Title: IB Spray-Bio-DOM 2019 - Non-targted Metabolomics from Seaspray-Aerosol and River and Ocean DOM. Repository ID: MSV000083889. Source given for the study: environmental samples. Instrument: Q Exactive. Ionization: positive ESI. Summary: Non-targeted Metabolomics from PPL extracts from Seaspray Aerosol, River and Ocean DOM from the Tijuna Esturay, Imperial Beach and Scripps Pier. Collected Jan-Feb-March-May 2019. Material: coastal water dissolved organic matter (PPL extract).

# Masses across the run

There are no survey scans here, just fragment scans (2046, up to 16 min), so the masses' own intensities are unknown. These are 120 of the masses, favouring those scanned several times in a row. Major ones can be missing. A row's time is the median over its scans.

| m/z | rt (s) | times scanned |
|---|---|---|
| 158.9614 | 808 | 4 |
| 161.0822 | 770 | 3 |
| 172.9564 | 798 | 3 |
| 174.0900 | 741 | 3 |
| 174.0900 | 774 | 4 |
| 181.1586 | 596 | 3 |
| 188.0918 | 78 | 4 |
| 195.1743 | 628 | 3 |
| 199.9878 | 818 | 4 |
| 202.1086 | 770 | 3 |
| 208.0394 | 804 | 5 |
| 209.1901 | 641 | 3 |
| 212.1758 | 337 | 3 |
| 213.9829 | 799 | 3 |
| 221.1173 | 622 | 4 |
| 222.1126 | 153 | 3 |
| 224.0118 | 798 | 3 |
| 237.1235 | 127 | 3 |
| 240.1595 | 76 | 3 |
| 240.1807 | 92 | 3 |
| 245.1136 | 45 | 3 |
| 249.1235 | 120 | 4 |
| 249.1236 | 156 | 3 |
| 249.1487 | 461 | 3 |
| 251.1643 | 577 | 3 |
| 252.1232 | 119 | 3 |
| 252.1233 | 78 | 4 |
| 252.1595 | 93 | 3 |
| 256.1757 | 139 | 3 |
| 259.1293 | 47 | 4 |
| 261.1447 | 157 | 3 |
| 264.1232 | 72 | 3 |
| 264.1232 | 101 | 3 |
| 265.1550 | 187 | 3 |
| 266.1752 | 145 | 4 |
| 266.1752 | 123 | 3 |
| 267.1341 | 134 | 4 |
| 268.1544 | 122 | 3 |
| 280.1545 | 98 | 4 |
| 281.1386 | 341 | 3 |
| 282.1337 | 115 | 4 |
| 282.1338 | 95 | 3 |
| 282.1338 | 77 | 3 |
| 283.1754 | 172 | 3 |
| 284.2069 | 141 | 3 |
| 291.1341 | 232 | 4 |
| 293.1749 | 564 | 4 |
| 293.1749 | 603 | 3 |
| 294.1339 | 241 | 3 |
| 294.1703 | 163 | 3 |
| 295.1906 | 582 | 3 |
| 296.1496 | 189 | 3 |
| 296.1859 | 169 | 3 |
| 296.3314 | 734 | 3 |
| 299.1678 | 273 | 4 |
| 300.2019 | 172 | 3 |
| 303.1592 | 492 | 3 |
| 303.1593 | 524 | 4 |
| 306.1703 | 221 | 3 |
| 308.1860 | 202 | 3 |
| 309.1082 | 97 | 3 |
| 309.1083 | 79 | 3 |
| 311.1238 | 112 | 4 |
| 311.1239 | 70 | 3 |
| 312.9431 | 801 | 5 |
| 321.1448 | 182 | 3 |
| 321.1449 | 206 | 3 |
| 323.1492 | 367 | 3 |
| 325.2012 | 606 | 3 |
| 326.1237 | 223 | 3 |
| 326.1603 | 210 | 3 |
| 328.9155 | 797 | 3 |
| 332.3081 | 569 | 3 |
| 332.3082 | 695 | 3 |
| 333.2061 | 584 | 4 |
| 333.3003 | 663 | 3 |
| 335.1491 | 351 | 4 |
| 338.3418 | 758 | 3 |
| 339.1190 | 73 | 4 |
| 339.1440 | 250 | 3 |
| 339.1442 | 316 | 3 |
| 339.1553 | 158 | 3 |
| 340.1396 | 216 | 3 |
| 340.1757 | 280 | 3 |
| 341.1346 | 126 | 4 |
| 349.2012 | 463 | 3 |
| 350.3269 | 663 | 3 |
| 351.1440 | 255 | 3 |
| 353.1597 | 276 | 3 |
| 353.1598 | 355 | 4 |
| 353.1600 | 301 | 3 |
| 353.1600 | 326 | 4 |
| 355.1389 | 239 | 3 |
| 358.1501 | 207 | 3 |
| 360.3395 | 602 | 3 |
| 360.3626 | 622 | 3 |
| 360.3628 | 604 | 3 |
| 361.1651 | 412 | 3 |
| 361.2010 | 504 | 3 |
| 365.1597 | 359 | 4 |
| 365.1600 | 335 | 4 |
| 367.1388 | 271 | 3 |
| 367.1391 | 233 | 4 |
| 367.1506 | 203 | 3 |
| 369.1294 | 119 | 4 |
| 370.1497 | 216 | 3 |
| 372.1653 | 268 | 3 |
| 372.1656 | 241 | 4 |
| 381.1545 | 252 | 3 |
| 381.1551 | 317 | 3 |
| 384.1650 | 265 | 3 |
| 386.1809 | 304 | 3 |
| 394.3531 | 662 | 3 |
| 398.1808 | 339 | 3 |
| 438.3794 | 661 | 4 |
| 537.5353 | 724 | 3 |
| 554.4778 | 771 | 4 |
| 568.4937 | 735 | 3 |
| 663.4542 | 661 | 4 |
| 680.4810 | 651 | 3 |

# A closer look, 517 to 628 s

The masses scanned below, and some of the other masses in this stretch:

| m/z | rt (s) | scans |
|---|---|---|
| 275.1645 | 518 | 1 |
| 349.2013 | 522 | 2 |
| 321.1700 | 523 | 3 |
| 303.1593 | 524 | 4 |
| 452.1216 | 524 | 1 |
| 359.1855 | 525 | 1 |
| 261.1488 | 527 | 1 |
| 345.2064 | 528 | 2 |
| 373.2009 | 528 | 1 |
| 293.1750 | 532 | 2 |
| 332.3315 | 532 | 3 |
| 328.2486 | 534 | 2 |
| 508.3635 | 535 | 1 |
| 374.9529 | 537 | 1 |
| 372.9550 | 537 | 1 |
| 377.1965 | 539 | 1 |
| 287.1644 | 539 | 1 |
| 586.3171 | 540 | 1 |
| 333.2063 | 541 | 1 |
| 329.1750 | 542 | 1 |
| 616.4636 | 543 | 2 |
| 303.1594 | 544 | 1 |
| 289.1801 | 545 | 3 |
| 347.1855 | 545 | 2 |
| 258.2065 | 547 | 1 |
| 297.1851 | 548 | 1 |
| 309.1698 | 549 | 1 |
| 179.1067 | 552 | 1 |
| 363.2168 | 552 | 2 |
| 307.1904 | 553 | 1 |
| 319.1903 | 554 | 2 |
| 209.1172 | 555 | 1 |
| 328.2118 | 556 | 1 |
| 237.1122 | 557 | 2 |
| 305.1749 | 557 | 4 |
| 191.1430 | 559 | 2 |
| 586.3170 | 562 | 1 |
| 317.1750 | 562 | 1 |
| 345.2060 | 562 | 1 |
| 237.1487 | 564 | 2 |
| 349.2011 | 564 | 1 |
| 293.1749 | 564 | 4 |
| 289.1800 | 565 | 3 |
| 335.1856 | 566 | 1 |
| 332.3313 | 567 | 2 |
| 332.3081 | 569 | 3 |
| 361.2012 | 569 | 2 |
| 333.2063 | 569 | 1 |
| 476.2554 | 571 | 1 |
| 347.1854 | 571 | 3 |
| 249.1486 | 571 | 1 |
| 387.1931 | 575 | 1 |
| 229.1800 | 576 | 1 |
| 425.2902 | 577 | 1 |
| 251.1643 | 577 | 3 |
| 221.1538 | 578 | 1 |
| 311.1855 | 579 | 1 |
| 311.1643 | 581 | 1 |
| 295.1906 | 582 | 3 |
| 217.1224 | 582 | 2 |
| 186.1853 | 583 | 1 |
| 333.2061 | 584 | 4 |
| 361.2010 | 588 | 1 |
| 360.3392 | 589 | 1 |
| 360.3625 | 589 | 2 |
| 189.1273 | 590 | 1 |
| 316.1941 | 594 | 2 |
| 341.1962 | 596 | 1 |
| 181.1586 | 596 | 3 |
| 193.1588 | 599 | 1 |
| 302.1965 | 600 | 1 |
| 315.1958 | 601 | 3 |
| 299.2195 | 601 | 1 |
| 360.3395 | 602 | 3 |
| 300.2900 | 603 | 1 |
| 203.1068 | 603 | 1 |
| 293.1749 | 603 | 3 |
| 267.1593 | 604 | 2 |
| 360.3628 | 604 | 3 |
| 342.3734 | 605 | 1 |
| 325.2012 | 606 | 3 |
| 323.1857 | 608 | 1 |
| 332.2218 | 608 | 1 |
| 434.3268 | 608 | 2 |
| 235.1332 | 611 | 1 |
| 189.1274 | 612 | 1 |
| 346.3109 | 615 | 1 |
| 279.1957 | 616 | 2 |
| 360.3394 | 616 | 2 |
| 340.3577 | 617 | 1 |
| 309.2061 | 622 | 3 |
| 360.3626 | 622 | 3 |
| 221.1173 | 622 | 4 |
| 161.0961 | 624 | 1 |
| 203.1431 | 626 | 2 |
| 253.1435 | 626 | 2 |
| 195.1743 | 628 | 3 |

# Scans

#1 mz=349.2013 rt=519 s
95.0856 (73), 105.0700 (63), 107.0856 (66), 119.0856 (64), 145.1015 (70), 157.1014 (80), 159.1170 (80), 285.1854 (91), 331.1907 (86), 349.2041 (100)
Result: Level 3: related to the [M+H-H2O]+ ion of 7-hydroxy-1,4a-dimethyl-9-oxo-7-propan-2-yl-2,3,4,4b,5,6,10,10a-octahydrophenanthrene-1-carboxylic acid, CC(C)C1(O)C=C2C(=O)CC3C(C)(C(=O)O)CCCC3(C)C2CC1, with +O2 (+31.9898 Da). That gives C20H29O5+. The scaffold is a hypothesis.
Assigned peaks: 95.0856: C7H11+ | 105.0700: C8H9+ | 107.0856: C8H11+ | 119.0856: C9H11+ | 157.1014: C12H13+ (loss of C8H16O5) | 159.1170: C12H15+ (loss of C8H14O5) | 285.1854: C19H25O2+ (loss of CH2O2 + H2O) | 331.1907: C20H27O4+ (loss of H2O) | 349.2041: C20H29O5+ (precursor)

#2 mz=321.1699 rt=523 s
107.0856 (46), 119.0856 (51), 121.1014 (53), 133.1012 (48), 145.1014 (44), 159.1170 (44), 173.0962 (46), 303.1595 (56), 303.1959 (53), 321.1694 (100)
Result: Ion C18H25O5+, likely [M+H]+ of C18H24O5; structure open.
Assigned peaks: 107.0856: C8H11+ | 119.0856: C9H11+ | 121.1014: C9H13+ | 159.1170: C12H15+ (loss of C6H10O5) | 173.0962: C12H13O+ (loss of C6H12O4) | 303.1595: C18H23O4+ (loss of H2O) | 321.1694: C18H25O5+ (precursor)

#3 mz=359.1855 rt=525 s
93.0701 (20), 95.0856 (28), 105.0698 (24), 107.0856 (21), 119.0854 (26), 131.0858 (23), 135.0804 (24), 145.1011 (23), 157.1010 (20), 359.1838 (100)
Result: Composition C21H27O5+; not identified further.
Assigned peaks: 93.0701: C7H9+ | 95.0856: C7H11+ | 105.0698: C8H9+ | 107.0856: C8H11+ | 119.0854: C9H11+ | 131.0858: C10H11+ | 157.1010: C12H13+ | 359.1838: C21H27O5+ (precursor)

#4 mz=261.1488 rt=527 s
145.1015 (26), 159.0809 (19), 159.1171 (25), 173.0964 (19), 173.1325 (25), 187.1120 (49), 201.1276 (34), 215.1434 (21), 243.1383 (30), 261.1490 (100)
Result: Composition C16H21O3+; not identified further.
Assigned peaks: 159.0809: C11H11O+ (loss of C5H10O2) | 159.1171: C12H15+ (loss of C4H6O3) | 173.0964: C12H13O+ (loss of C4H8O2) | 173.1325: C13H17+ (loss of C3H4O3) | 187.1120: C13H15O+ (loss of C3H6O2) | 201.1276: C14H17O+ (loss of C2H4O2) | 215.1434: C15H19O+ (loss of CH2O2) | 243.1383: C16H19O2+ (loss of H2O) | 261.1490: C16H21O3+ (precursor)

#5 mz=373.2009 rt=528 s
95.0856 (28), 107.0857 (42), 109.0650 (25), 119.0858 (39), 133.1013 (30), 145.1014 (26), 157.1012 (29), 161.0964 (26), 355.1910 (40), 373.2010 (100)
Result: Composition C22H29O5+; not identified further.
Assigned peaks: 95.0856: C7H11+ | 107.0857: C8H11+ | 109.0650: C7H9O+ | 119.0858: C9H11+ | 157.1012: C12H13+ | 355.1910: C22H27O4+ (loss of H2O) | 373.2010: C22H29O5+ (precursor)

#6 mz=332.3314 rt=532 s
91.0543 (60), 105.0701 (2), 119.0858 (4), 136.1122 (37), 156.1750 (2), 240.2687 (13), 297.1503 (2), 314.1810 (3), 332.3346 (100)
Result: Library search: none. Candidate ion formulas, none certain: C23H42N+, score 0.83. Under C23H42N+: fragment formulas: 240.2687 C16H34N+, 156.1750 C10H22N+, 136.1122 C9H14N+, 119.0858 C9H11+, 105.0701 C8H9+, 91.0543 C7H7+.

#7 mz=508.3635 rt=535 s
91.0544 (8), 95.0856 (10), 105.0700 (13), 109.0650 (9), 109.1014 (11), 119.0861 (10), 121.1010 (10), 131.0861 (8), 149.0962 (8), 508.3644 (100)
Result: Ion formula probably C29H50NO6+.
Assigned peaks: 91.0544: C7H7+ | 95.0856: C7H11+ | 105.0700: C8H9+ | 109.0650: C7H9O+ | 109.1014: C8H13+ | 119.0861: C9H11+ | 121.1010: C9H13+ | 131.0861: C10H11+ | 149.0962: C10H13O+ | 508.3644: C29H50NO6+ (precursor)

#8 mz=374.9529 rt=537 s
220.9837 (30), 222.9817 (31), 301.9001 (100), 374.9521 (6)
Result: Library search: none. Candidate ion formulas, none certain: C16H9BrClN2O2+, score 0.87. The first would be C16H8BrClN2O2 as [M+H]+.

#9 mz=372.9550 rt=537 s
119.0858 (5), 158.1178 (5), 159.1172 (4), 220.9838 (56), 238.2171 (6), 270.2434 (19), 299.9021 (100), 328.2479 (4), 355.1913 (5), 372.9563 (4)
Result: Ion C13H15Br2N2O+, likely [M+H]+ of C13H14Br2N2O; structure open. Likely class: Indoles and derivatives.
Assigned peaks: 119.0858: C9H11+ | 159.1172: C12H15+ | 220.9838: C10H8BrN+• | 299.9021: C10H8Br2N+ (loss of C3H7NO) | 372.9563: C13H15Br2N2O+ (precursor)

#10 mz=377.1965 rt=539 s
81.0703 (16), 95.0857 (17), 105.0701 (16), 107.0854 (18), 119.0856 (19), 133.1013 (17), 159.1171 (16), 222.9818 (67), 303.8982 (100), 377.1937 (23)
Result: Ion C21H29O6+, likely [M+H]+ of C21H28O6; structure open. Likely class: Prenol lipids.
Assigned peaks: 81.0703: C6H9+ | 95.0857: C7H11+ | 105.0701: C8H9+ | 107.0854: C8H11+ | 119.0856: C9H11+ | 159.1171: C12H15+ | 377.1937: C21H29O6+ (precursor)

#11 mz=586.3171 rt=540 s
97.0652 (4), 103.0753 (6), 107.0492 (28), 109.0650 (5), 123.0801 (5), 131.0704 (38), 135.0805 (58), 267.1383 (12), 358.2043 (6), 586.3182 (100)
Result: Composition C36H44NO6+; not identified further. Likely class: Benzene and substituted derivatives.
Assigned peaks: 97.0652: C6H9O+ | 103.0753: C5H11O2+ | 107.0492: C7H7O+ | 109.0650: C7H9O+ | 123.0801: C8H11O+ | 131.0704: C6H11O3+ | 267.1383: C18H19O2+ | 586.3182: C36H44NO6+ (precursor)

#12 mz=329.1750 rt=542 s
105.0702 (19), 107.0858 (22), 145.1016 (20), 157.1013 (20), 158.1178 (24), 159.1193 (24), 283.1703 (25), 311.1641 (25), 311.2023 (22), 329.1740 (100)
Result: Composition C20H25O4+; not identified further.
Assigned peaks: 105.0702: C8H9+ | 107.0858: C8H11+ | 157.1013: C12H13+ (loss of C8H12O4) | 283.1703: C19H23O2+ (loss of CH2O2) | 311.1641: C20H23O3+ (loss of H2O) | 329.1740: C20H25O4+ (precursor)

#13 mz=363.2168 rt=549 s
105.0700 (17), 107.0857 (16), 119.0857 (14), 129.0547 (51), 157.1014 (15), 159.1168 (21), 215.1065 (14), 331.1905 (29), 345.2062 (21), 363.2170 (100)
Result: Ion C21H31O5+, likely [M+H]+ of C21H30O5; structure open.
Assigned peaks: 105.0700: C8H9+ | 107.0857: C8H11+ | 119.0857: C9H11+ | 129.0547: C6H9O3+ | 157.1014: C12H13+ | 159.1168: C12H15+ | 215.1065: C14H15O2+ (loss of C7H16O3) | 331.1905: C20H27O4+ (loss of CH4O) | 345.2062: C21H29O4+ (loss of H2O) | 363.2170: C21H31O5+ (precursor)

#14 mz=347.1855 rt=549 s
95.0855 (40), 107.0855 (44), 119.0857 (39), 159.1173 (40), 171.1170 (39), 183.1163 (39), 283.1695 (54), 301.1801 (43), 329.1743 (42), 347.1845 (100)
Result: Composition C20H27O5+; not identified further.
Assigned peaks: 95.0855: C7H11+ | 107.0855: C8H11+ | 119.0857: C9H11+ | 159.1173: C12H15+ (loss of C8H12O5) | 171.1170: C13H15+ (loss of C7H12O5) | 183.1163: C14H15+ (loss of C6H12O5) | 283.1695: C19H23O2+ (loss of CH2O2 + H2O) | 301.1801: C19H25O3+ (loss of CH2O2) | 329.1743: C20H25O4+ (loss of H2O) | 347.1845: C20H27O5+ (precursor)

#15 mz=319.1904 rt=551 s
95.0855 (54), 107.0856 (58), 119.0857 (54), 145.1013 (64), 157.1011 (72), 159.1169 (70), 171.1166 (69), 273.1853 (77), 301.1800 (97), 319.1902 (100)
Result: Composition C19H27O4+; not identified further.
Assigned peaks: 95.0855: C7H11+ | 107.0856: C8H11+ | 119.0857: C9H11+ | 157.1011: C12H13+ (loss of C7H14O4) | 159.1169: C12H15+ (loss of C7H12O4) | 171.1166: C13H15+ (loss of C6H12O4) | 273.1853: C18H25O2+ (loss of CH2O2) | 301.1800: C19H25O3+ (loss of H2O) | 319.1902: C19H27O4+ (precursor)

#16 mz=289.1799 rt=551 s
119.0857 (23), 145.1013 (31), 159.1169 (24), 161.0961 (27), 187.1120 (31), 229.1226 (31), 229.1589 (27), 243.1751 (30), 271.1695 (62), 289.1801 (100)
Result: Composition C18H25O3+; not identified further.
Assigned peaks: 119.0857: C9H11+ (loss of C9H14O3) | 159.1169: C12H15+ (loss of C6H10O3) | 187.1120: C13H15O+ (loss of C5H10O2) | 229.1226: C15H17O2+ (loss of C3H8O) | 229.1589: C16H21O+ (loss of C2H4O2) | 243.1751: C17H23O+ (loss of CH2O2) | 271.1695: C18H23O2+ (loss of H2O) | 289.1801: C18H25O3+ (precursor)

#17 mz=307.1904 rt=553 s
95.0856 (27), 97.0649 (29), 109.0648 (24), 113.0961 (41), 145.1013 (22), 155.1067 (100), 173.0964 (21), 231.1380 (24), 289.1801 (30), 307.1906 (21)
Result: Composition C18H27O4+; not identified further.
Assigned peaks: 95.0856: C7H11+ | 97.0649: C6H9O+ | 109.0648: C7H9O+ (loss of C11H18O3) | 113.0961: C7H13O+ (loss of C11H14O3) | 155.1067: C9H15O2+ (loss of C9H12O2) | 173.0964: C12H13O+ (loss of C6H14O3) | 231.1380: C15H19O2+ (loss of C3H8O2) | 289.1801: C18H25O3+ (loss of H2O) | 307.1906: C18H27O4+ (precursor)

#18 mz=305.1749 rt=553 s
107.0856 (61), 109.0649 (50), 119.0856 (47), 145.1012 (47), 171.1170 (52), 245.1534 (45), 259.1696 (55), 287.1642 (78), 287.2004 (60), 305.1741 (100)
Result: Composition C18H25O4+; not identified further.
Assigned peaks: 107.0856: C8H11+ (loss of C10H14O4) | 109.0649: C7H9O+ (loss of C11H16O3) | 119.0856: C9H11+ (loss of C9H14O4) | 171.1170: C13H15+ (loss of C5H10O4) | 245.1534: C16H21O2+ (loss of C2H4O2) | 259.1696: C17H23O2+ (loss of CH2O2) | 287.1642: C18H23O3+ (loss of H2O) | 305.1741: C18H25O4+ (precursor)

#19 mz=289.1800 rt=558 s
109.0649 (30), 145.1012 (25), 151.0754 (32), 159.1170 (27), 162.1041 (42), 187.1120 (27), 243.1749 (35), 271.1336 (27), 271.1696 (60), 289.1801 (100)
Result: Composition C18H25O3+; not identified further.
Assigned peaks: 109.0649: C7H9O+ (loss of C11H16O2) | 151.0754: C9H11O2+ (loss of C9H14O) | 159.1170: C12H15+ (loss of C6H10O3) | 162.1041: C11H14O+• | 187.1120: C13H15O+ (loss of C5H10O2) | 243.1749: C17H23O+ (loss of CH2O2) | 271.1696: C18H23O2+ (loss of H2O) | 289.1801: C18H25O3+ (precursor)

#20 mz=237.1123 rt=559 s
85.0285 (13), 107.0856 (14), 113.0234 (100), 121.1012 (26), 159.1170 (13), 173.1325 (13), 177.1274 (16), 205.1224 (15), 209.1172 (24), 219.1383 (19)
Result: Composition C13H17O4+; not identified further.
Assigned peaks: 85.0285: C4H5O2+ (loss of C9H12O2) | 107.0856: C8H11+ (loss of C5H6O4) | 113.0234: C5H5O3+ (loss of C8H12O) | 121.1012: C9H13+ (loss of C4H4O4) | 159.1170: C12H15+ (loss of CH2O4) | 209.1172: C12H17O3+ (loss of CO)

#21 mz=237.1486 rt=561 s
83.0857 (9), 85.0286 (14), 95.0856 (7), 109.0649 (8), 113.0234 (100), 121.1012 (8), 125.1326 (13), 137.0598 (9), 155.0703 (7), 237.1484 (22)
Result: Composition C14H21O3+; not identified further.
Assigned peaks: 83.0857: C6H11+ (loss of C8H10O3) | 85.0286: C4H5O2+ (loss of C10H16O) | 95.0856: C7H11+ (loss of C7H10O3) | 109.0649: C7H9O+ (loss of C7H12O2) | 113.0234: C5H5O3+ (loss of C9H16) | 121.1012: C9H13+ (loss of C5H8O3) | 125.1326: C9H17+ (loss of C5H4O3) | 137.0598: C8H9O2+ (loss of C6H12O) | 155.0703: C8H11O3+ (loss of C6H10) | 237.1484: C14H21O3+ (precursor)

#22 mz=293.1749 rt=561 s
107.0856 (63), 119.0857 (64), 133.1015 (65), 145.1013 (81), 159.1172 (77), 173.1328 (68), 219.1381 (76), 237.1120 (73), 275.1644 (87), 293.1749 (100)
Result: Composition C17H25O4+; not identified further.
Assigned peaks: 107.0856: C8H11+ (loss of C9H14O4) | 119.0857: C9H11+ (loss of C8H14O4) | 159.1172: C12H15+ (loss of C5H10O4) | 173.1328: C13H17+ (loss of C4H8O4) | 219.1381: C14H19O2+ (loss of C3H6O2) | 237.1120: C13H17O4+ (loss of C4H8) | 275.1644: C17H23O3+ (loss of H2O) | 293.1749: C17H25O4+ (precursor)

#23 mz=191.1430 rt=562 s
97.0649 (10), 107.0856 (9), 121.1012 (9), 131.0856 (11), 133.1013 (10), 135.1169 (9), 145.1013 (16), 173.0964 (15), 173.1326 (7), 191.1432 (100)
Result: Composition C13H19O+; not identified further.
Assigned peaks: 97.0649: C6H9O+ (loss of C7H10) | 107.0856: C8H11+ (loss of C5H8O) | 121.1012: C9H13+ (loss of C4H6O) | 131.0856: C10H11+ (loss of C3H8O) | 135.1169: C10H15+ (loss of C3H4O) | 173.1326: C13H17+ (loss of H2O) | 191.1432: C13H19O+ (precursor)

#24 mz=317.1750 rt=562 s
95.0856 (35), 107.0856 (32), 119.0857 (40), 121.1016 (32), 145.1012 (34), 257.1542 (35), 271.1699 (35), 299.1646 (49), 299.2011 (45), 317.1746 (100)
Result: Composition C19H25O4+; not identified further.
Assigned peaks: 95.0856: C7H11+ | 107.0856: C8H11+ | 119.0857: C9H11+ (loss of C10H14O4) | 121.1016: C9H13+ (loss of C10H12O4) | 257.1542: C17H21O2+ (loss of C2H4O2) | 271.1699: C18H23O2+ (loss of CH2O2) | 299.1646: C19H23O3+ (loss of H2O) | 317.1746: C19H25O4+ (precursor)

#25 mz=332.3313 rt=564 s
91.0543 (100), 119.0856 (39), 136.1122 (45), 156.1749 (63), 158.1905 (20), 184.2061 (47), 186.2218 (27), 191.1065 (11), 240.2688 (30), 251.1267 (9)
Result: Composition C23H42N+; not identified further.
Assigned peaks: 91.0543: C7H7+ | 119.0856: C9H11+ | 136.1122: C9H14N+ (loss of C14H28) | 156.1749: C10H22N+ (loss of C13H20) | 158.1905: C10H24N+ (loss of C13H18) | 184.2061: C12H26N+ (loss of C11H16) | 186.2218: C12H28N+ (loss of C11H14) | 240.2688: C16H34N+ (loss of C7H8)

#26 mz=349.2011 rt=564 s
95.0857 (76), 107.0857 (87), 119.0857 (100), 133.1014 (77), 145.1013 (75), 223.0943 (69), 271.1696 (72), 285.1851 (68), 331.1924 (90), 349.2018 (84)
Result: Composition C20H29O5+; not identified further.
Assigned peaks: 95.0857: C7H11+ | 107.0857: C8H11+ | 119.0857: C9H11+ | 271.1696: C18H23O2+ (loss of C2H6O3) | 285.1851: C19H25O2+ (loss of CH2O2 + H2O) | 349.2018: C20H29O5+ (precursor)

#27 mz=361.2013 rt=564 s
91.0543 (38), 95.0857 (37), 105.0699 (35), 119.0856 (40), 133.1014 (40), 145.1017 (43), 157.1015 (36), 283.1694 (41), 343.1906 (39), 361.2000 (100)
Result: Composition C21H29O5+; not identified further.
Assigned peaks: 91.0543: C7H7+ | 95.0857: C7H11+ | 105.0699: C8H9+ | 119.0856: C9H11+ | 157.1015: C12H13+ | 283.1694: C19H23O2+ (loss of C2H6O3) | 343.1906: C21H27O4+ (loss of H2O) | 361.2000: C21H29O5+ (precursor)

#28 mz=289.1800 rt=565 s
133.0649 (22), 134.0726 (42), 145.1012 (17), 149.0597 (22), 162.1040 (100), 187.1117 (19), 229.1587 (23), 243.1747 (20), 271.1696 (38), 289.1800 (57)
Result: Composition C18H25O3+; not identified further.
Assigned peaks: 133.0649: C9H9O+ (loss of C9H16O2) | 134.0726: C9H10O+• | 149.0597: C9H9O2+ (loss of C9H16O) | 162.1040: C11H14O+• | 187.1117: C13H15O+ (loss of C5H10O2) | 229.1587: C16H21O+ (loss of C2H4O2) | 243.1747: C17H23O+ (loss of CH2O2) | 271.1696: C18H23O2+ (loss of H2O) | 289.1800: C18H25O3+ (precursor)

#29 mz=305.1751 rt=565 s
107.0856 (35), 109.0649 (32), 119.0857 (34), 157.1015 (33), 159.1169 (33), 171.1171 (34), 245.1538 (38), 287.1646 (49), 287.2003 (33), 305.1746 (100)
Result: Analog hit: parthenolide | C=C1C(=O)OC2C1CCC(C)=CCCC1(C)OC21 | [M+H]+ | delta +56.0262 | +C3H4O. Ion C18H25O4+, neutral C18H24O4. The link is tentative.
Assigned peaks: 107.0856: C8H11+ (loss of C10H14O4) | 109.0649: C7H9O+ (loss of C11H16O3) | 119.0857: C9H11+ (loss of C9H14O4) | 157.1015: C12H13+ (loss of C6H12O4) | 159.1169: C12H15+ (loss of C6H10O4) | 171.1171: C13H15+ (loss of C5H10O4) | 245.1538: C16H21O2+ (loss of C2H4O2) | 287.1646: C18H23O3+ (loss of H2O) | 305.1746: C18H25O4+ (precursor)

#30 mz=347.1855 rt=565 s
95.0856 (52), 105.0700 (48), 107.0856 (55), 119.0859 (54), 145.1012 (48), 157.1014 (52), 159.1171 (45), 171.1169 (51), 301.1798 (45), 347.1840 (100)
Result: Composition C20H27O5+; not identified further.
Assigned peaks: 95.0856: C7H11+ | 105.0700: C8H9+ | 107.0856: C8H11+ | 119.0859: C9H11+ | 157.1014: C12H13+ (loss of C8H14O5) | 159.1171: C12H15+ (loss of C8H12O5) | 171.1169: C13H15+ (loss of C7H12O5) | 301.1798: C19H25O3+ (loss of CH2O2) | 347.1840: C20H27O5+ (precursor)

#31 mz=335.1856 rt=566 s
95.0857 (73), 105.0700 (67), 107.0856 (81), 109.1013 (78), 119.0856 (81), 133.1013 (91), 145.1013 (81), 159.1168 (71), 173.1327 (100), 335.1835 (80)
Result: Composition C19H27O5+; not identified further.
Assigned peaks: 95.0857: C7H11+ | 105.0700: C8H9+ | 107.0856: C8H11+ | 109.1013: C8H13+ | 119.0856: C9H11+ | 159.1168: C12H15+ (loss of C7H12O5) | 173.1327: C13H17+ (loss of C6H10O5) | 335.1835: C19H27O5+ (precursor)

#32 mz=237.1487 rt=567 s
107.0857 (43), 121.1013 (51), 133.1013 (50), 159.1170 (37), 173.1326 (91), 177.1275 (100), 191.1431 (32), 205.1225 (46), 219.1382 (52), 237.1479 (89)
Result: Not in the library, but it fragments like Damsin (C=C1C(=O)OC2C1CCC(C)C1CCC(=O)C12C) offset by -12.0000 = -C. That gives C14H20O3 ([M+H]+). The scaffold is a hypothesis.
Assigned peaks: 107.0857: C8H11+ (loss of C6H10O3) | 121.1013: C9H13+ (loss of C5H8O3) | 159.1170: C12H15+ (loss of C2H6O3) | 173.1326: C13H17+ (loss of CH2O2 + H2O) | 177.1275: C12H17O+ (loss of C2H4O2) | 191.1431: C13H19O+ (loss of CH2O2) | 219.1382: C14H19O2+ (loss of H2O) | 237.1479: C14H21O3+ (precursor)

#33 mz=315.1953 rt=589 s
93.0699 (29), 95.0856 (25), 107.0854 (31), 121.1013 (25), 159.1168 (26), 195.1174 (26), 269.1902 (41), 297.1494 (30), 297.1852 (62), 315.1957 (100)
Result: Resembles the [M+H-H2O]+ spectrum of 7-hydroxy-1,4a-dimethyl-9-oxo-7-propan-2-yl-2,3,4,4b,5,6,10,10a-octahydrophenanthrene-1-carboxylic acid (CC(C)C1(O)C=C2C(=O)CC3C(C)(C(=O)O)CCCC3(C)C2CC1, m/z 317.2111); the precursor differs by -H2. That gives C20H27O3+. Treat the relationship as a lead only.
Assigned peaks: 93.0699: C7H9+ | 95.0856: C7H11+ | 107.0854: C8H11+ | 121.1013: C9H13+ (loss of C11H14O3) | 159.1168: C12H15+ (loss of C8H12O3) | 195.1174: C15H15+ (loss of C5H12O3) | 269.1902: C19H25O+ (loss of CH2O2) | 297.1852: C20H25O2+ (loss of H2O) | 315.1957: C20H27O3+ (precursor)

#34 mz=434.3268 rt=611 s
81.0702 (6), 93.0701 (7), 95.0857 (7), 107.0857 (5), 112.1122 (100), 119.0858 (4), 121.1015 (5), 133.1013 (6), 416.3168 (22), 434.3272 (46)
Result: Composition C26H44NO4+; not identified further.
Assigned peaks: 81.0702: C6H9+ | 93.0701: C7H9+ | 95.0857: C7H11+ | 107.0857: C8H11+ | 112.1122: C7H14N+ | 119.0858: C9H11+ | 121.1015: C9H13+ | 416.3168: C26H42NO3+ (loss of H2O) | 434.3272: C26H44NO4+ (precursor)

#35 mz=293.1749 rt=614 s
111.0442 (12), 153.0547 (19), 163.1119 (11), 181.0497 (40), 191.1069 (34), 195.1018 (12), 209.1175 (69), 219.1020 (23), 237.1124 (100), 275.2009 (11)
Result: Ion C17H25O4+, likely [M+H]+ of C17H24O4; structure open.
Assigned peaks: 111.0442: C6H7O2+ (loss of C11H18O2) | 153.0547: C8H9O3+ (loss of C9H16O) | 163.1119: C11H15O+ (loss of C6H10O3) | 181.0497: C9H9O4+ (loss of C8H16) | 191.1069: C12H15O2+ (loss of C5H10O2) | 195.1018: C11H15O3+ (loss of C6H10O) | 209.1175: C12H17O3+ (loss of C5H8O) | 219.1020: C13H15O3+ (loss of C4H10O) | 237.1124: C13H17O4+ (loss of C4H8)

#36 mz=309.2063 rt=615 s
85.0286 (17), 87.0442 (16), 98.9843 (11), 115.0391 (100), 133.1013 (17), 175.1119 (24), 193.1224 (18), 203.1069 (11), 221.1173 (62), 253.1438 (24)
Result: Composition C18H29O4+; not identified further.
Assigned peaks: 85.0286: C4H5O2+ | 87.0442: C4H7O2+ | 115.0391: C5H7O3+ (loss of C13H22O) | 175.1119: C12H15O+ (loss of C6H14O3) | 193.1224: C12H17O2+ (loss of C6H12O2) | 221.1173: C13H17O3+ (loss of C5H12O) | 253.1438: C14H21O4+ (loss of C4H8)

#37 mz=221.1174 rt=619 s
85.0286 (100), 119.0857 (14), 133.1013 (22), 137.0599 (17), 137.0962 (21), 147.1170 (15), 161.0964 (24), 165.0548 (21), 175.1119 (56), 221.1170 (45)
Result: Composition C13H17O3+; not identified further.
Assigned peaks: 85.0286: C4H5O2+ (loss of C9H12O) | 119.0857: C9H11+ (loss of C4H6O3) | 137.0599: C8H9O2+ (loss of C5H8O) | 137.0962: C9H13O+ (loss of C4H4O2) | 147.1170: C11H15+ (loss of C2H2O3) | 165.0548: C9H9O3+ (loss of C4H8) | 175.1119: C12H15O+ (loss of CH2O2) | 221.1170: C13H17O3+ (precursor)

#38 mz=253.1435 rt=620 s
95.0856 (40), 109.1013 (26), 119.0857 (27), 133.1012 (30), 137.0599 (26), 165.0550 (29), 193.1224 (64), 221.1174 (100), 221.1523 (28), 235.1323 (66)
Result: Composition C14H21O4+; not identified further.
Assigned peaks: 95.0856: C7H11+ (loss of C7H10O4) | 109.1013: C8H13+ (loss of C6H8O4) | 119.0857: C9H11+ (loss of C5H10O4) | 137.0599: C8H9O2+ (loss of C6H12O2) | 165.0550: C9H9O3+ (loss of C5H12O) | 193.1224: C12H17O2+ (loss of C2H4O2) | 221.1174: C13H17O3+ (loss of CH4O) | 235.1323: C14H19O3+ (loss of H2O)

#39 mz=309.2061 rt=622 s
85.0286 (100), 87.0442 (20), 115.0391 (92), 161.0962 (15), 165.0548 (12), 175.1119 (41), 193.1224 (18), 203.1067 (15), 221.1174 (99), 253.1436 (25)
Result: Ion C18H29O4+, likely [M+H]+ of C18H28O4; structure open.
Assigned peaks: 85.0286: C4H5O2+ | 87.0442: C4H7O2+ | 115.0391: C5H7O3+ (loss of C13H22O) | 165.0548: C9H9O3+ (loss of C9H20O) | 175.1119: C12H15O+ (loss of C6H14O3) | 193.1224: C12H17O2+ (loss of C6H12O2) | 221.1174: C13H17O3+ (loss of C5H12O) | 253.1436: C14H21O4+ (loss of C4H8)

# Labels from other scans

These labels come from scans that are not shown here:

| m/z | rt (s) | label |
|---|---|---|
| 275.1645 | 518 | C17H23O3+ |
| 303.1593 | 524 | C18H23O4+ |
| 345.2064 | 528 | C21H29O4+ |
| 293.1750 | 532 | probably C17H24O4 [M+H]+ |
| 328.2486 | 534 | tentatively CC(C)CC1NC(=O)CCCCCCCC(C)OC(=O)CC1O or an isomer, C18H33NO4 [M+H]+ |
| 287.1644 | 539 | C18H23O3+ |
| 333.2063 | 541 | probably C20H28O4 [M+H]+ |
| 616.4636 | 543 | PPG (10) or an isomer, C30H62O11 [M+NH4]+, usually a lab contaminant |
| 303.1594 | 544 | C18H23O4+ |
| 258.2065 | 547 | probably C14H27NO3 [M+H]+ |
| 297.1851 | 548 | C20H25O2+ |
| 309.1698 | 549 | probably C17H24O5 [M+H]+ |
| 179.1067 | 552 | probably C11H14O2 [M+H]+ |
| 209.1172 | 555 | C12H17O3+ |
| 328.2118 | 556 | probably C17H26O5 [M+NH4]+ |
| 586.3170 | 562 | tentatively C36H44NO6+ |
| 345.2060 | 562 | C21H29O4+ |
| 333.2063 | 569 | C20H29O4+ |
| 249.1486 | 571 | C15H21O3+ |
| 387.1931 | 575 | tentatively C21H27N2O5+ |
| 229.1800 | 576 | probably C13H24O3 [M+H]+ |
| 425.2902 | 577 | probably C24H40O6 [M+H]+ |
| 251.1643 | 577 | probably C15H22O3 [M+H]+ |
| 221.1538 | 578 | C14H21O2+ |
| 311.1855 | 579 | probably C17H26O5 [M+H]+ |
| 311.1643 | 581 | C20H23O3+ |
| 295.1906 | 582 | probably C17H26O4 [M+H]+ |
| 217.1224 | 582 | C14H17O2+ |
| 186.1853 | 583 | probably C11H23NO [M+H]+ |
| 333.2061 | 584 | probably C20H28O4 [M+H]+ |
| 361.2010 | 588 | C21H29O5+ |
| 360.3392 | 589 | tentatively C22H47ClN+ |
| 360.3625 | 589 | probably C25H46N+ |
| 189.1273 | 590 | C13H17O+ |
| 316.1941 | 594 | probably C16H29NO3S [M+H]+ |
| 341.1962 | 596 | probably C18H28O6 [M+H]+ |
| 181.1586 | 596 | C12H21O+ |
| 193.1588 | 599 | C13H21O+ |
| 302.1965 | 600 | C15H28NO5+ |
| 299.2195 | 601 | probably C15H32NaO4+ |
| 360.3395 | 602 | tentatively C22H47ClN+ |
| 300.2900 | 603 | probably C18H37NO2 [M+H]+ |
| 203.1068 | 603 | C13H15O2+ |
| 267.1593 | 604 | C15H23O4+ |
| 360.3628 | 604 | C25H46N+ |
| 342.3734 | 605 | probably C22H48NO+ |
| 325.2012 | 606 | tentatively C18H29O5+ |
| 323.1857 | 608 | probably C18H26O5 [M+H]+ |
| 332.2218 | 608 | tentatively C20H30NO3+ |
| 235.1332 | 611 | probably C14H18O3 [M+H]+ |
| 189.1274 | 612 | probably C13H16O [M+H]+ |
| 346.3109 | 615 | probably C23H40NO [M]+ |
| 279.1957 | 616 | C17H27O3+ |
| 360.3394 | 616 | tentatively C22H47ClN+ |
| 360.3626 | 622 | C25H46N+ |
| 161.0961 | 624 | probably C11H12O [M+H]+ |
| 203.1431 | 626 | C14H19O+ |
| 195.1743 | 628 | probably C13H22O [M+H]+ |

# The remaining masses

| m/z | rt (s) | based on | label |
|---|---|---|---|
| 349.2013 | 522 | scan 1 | C20H29O5+ |
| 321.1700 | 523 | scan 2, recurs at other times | probably C18H24O5 [M+H]+ (perhaps background, or a peak's tail) |
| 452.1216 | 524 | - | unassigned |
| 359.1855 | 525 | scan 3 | C21H27O5+ |
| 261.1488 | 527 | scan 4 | C16H21O3+ |
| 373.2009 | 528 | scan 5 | C22H29O5+ |
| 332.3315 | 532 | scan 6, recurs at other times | unassigned (perhaps background, or a peak's tail) |
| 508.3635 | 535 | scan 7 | tentatively C29H50NO6+ |
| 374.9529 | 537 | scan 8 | unassigned |
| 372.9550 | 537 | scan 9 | probably C13H14Br2N2O [M+H]+ |
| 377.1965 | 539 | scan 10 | probably C21H28O6 [M+H]+ |
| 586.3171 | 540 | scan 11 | C36H44NO6+ |
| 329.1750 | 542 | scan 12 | C20H25O4+ |
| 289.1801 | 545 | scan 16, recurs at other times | C18H25O3+ (perhaps background, or a peak's tail) |
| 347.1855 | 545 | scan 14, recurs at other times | C20H27O5+ (perhaps background, or a peak's tail) |
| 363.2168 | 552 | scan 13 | probably C21H30O5 [M+H]+ |
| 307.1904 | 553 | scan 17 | C18H27O4+ |
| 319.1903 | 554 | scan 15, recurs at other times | C19H27O4+ (perhaps background, or a peak's tail) |
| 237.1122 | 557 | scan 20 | C13H17O4+ |
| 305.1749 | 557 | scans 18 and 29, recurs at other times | probably C18H24O4 [M+H]+ (perhaps background, or a peak's tail) |
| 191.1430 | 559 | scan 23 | C13H19O+ |
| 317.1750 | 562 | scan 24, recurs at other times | C19H25O4+ (perhaps background, or a peak's tail) |
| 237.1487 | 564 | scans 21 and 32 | probably C14H20O3 [M+H]+ |
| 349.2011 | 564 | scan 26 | C20H29O5+ |
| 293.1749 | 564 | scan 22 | C17H25O4+ |
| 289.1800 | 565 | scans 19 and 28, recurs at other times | C18H25O3+ (perhaps background, or a peak's tail) |
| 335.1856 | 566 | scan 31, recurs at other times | C19H27O5+ (perhaps background, or a peak's tail) |
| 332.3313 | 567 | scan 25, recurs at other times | C23H42N+ (perhaps background, or a peak's tail) |
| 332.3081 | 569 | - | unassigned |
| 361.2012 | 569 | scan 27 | C21H29O5+ |
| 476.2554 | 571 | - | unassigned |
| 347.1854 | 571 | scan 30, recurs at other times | C20H27O5+ (perhaps background, or a peak's tail) |
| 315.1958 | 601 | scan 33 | C20H27O3+ |
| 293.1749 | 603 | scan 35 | probably C17H24O4 [M+H]+ |
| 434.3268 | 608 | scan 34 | C26H44NO4+ |
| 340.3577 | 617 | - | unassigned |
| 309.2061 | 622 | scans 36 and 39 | probably C18H28O4 [M+H]+ |
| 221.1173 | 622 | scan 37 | C13H17O3+ |
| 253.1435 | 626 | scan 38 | C14H21O4+ |